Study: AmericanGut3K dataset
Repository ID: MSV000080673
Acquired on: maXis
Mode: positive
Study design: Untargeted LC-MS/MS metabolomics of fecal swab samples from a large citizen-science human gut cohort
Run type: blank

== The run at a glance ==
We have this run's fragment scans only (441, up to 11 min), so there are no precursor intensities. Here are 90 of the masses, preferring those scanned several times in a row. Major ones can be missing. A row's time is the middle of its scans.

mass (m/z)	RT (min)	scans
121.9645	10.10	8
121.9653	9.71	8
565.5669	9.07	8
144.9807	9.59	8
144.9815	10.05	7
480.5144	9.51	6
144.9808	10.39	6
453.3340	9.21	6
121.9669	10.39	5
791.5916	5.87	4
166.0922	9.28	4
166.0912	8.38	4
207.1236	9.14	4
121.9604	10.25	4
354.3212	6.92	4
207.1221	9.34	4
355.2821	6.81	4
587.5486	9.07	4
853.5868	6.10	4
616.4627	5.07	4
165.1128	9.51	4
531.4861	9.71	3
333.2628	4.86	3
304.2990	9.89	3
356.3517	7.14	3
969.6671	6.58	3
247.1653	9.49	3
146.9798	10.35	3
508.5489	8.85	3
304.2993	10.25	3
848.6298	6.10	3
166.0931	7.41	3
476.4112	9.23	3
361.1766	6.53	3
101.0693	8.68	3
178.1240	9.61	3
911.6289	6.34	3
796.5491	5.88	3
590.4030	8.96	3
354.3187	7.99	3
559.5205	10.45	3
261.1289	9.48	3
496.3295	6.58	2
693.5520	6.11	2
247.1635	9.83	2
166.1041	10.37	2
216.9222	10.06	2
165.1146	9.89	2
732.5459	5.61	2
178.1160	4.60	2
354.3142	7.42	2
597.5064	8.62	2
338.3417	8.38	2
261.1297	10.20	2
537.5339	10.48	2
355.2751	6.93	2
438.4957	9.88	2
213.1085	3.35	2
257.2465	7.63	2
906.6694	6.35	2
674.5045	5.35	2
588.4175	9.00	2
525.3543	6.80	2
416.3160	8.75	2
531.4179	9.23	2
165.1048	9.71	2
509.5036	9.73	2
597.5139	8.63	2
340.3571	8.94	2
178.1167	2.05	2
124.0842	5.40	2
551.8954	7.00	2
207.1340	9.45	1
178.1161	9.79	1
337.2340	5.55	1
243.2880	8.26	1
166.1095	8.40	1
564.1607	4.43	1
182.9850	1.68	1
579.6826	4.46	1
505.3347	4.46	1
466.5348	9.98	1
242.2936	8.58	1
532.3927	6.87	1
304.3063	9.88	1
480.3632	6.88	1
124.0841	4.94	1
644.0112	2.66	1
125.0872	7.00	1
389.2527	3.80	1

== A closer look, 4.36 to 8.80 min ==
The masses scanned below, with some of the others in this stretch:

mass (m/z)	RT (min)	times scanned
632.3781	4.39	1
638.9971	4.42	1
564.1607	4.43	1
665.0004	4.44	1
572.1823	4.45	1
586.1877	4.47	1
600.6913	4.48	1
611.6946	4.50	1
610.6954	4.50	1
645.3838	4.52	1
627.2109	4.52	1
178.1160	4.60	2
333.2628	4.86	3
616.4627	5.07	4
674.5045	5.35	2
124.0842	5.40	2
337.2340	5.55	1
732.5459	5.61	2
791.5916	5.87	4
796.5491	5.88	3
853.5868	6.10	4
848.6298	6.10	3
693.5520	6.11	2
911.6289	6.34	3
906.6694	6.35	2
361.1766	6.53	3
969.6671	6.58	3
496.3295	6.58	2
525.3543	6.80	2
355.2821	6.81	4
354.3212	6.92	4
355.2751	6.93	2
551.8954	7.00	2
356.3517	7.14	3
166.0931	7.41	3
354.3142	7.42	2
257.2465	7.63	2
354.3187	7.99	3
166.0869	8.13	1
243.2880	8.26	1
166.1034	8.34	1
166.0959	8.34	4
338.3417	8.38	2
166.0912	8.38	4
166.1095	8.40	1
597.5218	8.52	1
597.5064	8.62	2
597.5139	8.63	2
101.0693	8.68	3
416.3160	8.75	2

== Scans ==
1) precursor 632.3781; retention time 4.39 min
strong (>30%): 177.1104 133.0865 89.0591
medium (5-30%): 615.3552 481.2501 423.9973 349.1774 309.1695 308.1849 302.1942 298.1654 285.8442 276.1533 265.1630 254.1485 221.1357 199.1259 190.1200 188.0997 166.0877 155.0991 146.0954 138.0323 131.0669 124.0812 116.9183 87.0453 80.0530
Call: Low-mass fragments fit 146.0954 C10H12N+, 133.0865 C6H13O3+, 89.0591 C4H9O2+. Often a marker: 133.0865 (polyethylene glycol unit), 89.0591 (polyethylene glycol unit); isomers are possible. No confident formula. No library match.

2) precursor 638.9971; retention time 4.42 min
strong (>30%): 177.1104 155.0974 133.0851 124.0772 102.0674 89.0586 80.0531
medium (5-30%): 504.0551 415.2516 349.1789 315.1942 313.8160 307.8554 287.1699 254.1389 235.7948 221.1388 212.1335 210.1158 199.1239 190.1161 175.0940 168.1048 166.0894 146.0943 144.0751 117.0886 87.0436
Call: Low-mass fragments fit 89.0586 C4H9O2+, 87.0436 C4H7O2+. Often a marker: 89.0586 (polyethylene glycol unit); isomers are possible. No confident formula. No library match.

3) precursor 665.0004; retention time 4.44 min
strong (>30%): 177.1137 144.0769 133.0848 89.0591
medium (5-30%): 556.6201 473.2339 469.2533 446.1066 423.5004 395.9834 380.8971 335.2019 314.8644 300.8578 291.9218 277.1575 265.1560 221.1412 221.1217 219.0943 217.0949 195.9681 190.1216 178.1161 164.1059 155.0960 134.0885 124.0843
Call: Low-mass fragments fit 89.0591 C4H9O2+. Often a marker: 89.0591 (polyethylene glycol unit); isomers are possible. No confident formula. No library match.

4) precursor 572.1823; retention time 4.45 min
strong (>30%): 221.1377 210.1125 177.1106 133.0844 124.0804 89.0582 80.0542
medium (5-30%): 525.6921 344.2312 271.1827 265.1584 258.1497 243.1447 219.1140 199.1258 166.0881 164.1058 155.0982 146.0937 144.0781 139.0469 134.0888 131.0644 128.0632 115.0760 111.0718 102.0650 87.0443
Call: Low-mass fragments fit 115.0760 C6H11O2+, 102.0650 C3H8N3O+, 87.0443 C4H7O2+. No confident formula. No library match.

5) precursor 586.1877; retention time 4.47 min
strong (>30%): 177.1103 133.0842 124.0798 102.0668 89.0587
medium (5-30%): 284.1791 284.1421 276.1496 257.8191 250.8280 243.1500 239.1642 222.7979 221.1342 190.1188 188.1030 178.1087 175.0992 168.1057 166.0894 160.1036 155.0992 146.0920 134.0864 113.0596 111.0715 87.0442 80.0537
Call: Low-mass fragments fit 89.0587 C4H9O2+, 87.0442 C4H7O2+. Often a marker: 89.0587 (polyethylene glycol unit); isomers are possible. No confident formula. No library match.

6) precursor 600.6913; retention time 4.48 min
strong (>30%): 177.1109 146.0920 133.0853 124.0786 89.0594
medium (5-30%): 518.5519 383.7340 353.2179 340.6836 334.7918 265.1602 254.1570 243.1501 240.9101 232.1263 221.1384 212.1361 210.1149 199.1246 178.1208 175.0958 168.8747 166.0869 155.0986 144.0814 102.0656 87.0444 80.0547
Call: Low-mass fragments fit 166.0869 C9H12NO2+, 144.0814 C10H10N+, 102.0656 C3H8N3O+, 89.0594 C4H9O2+, 87.0444 C4H7O2+. Often a marker: 89.0594 (polyethylene glycol unit); isomers are possible. No confident formula. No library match.

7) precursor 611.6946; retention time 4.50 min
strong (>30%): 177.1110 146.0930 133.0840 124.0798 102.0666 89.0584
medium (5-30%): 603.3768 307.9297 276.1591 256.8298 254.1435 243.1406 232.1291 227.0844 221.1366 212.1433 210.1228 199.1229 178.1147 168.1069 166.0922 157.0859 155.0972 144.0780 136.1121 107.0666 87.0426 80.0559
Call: Low-mass fragments fit 157.0859 C8H13O3+, 136.1121 C9H14N+. No confident formula. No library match.

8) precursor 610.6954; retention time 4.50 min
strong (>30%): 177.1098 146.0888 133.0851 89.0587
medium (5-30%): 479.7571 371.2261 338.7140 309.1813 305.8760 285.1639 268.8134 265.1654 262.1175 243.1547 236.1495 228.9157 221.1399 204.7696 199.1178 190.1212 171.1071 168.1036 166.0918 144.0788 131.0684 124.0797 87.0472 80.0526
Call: Low-mass fragments fit 89.0587 C4H9O2+. Often a marker: 89.0587 (polyethylene glycol unit); isomers are possible. No confident formula. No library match.

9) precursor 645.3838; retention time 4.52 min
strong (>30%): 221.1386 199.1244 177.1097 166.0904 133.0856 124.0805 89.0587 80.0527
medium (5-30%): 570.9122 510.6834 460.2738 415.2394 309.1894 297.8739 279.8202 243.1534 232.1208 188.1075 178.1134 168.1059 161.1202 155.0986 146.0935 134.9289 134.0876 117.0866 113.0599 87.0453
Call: Low-mass fragments fit 113.0599 C6H9O2+, 89.0587 C4H9O2+. Often a marker: 89.0587 (polyethylene glycol unit); isomers are possible. No confident formula. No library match.

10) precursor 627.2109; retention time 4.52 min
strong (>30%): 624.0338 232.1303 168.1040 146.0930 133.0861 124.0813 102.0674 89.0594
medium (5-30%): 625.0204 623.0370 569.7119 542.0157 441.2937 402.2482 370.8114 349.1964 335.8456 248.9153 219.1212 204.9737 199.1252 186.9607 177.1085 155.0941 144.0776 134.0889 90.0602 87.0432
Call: Low-mass fragments fit 133.0861 C6H13O3+, 89.0594 C4H9O2+, 87.0432 C4H7O2+. Often a marker: 133.0861 (polyethylene glycol unit), 89.0594 (polyethylene glycol unit); isomers are possible. No confident formula. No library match.

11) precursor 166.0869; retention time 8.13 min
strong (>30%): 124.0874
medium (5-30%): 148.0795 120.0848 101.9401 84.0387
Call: Tentative formulas, best first: C9H12NO2+ 0.73. If right, neutral C9H11NO2, [M+H]+. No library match.

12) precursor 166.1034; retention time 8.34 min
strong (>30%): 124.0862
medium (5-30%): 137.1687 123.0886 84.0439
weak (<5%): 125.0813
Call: No confident formula. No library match.

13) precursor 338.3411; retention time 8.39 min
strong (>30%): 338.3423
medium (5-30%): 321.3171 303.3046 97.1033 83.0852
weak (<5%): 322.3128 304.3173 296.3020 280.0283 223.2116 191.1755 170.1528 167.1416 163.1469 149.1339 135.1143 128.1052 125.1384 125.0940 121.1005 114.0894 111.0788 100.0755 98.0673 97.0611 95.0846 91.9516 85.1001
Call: Composition C22H44NO+; not identified further. This scan alone may not settle the call.

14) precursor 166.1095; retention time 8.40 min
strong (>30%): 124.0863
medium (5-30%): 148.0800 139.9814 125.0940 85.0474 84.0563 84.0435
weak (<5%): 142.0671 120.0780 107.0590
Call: Low-mass fragments fit 124.0863 C6H10N3+. Tentative formulas, best first: C7H12N5+ 0.44. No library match.

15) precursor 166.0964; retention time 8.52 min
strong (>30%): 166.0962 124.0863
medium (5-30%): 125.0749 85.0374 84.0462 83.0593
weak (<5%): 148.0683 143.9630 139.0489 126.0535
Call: Precursor loses C2H2O to 124.0863. Low-mass fragments fit 124.0863 C6H10N3+. Tentative formulas, best first: C8H12N3O+ 0.10. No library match.

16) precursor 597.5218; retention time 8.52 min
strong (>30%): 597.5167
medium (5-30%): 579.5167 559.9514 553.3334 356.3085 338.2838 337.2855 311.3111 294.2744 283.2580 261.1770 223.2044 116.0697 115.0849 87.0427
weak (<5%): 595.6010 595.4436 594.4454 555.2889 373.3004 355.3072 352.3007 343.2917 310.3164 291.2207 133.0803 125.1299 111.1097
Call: Low-mass fragments fit 116.0697 C5H10NO2+. No confident formula. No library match.

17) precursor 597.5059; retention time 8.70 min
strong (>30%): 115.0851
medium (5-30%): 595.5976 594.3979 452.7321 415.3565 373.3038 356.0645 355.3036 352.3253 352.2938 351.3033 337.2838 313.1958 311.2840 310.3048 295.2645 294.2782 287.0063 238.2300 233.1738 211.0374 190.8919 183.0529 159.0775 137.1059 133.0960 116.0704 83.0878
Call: Ion formula probably C36H69O6+. This scan alone may not settle the call.

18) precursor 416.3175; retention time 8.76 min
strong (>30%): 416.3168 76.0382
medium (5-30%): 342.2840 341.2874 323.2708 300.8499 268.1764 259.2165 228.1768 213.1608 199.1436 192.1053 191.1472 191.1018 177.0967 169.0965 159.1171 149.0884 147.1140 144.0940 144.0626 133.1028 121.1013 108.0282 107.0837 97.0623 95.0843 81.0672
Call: Ion formula probably C26H42NO3+.

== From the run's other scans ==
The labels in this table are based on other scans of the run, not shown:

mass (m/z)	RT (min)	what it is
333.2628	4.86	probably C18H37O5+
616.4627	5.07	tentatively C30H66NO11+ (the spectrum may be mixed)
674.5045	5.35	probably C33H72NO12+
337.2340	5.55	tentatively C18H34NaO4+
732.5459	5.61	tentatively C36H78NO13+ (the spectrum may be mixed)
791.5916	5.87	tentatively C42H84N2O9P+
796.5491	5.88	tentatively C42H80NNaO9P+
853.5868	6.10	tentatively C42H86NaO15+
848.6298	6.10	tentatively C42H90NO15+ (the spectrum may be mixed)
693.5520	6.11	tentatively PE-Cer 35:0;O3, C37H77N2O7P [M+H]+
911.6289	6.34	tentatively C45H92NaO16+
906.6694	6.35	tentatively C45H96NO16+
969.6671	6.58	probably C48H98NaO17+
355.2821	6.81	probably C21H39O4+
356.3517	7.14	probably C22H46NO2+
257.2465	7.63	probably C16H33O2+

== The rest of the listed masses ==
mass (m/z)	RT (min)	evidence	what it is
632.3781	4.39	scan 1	not assigned
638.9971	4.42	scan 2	not assigned
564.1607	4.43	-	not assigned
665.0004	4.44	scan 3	not assigned
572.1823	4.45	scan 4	not assigned
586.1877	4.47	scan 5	not assigned
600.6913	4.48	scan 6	not assigned
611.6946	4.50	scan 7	not assigned
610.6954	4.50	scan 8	not assigned
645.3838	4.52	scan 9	not assigned
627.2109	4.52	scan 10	not assigned
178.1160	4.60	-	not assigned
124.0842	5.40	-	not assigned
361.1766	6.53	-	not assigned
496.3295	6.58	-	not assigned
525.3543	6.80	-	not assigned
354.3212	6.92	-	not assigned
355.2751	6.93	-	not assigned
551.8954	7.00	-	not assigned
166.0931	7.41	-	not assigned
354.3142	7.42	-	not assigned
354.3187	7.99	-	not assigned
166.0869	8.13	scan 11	not assigned
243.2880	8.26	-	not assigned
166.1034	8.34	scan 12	not assigned
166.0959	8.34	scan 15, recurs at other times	not assigned (perhaps background, or a peak's tail)
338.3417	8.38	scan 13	probably C22H44NO+
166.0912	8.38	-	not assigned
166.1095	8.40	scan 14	not assigned
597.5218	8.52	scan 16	not assigned
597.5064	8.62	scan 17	tentatively C36H69O6+
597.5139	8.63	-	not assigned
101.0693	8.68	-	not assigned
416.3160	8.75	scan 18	tentatively C26H42NO3+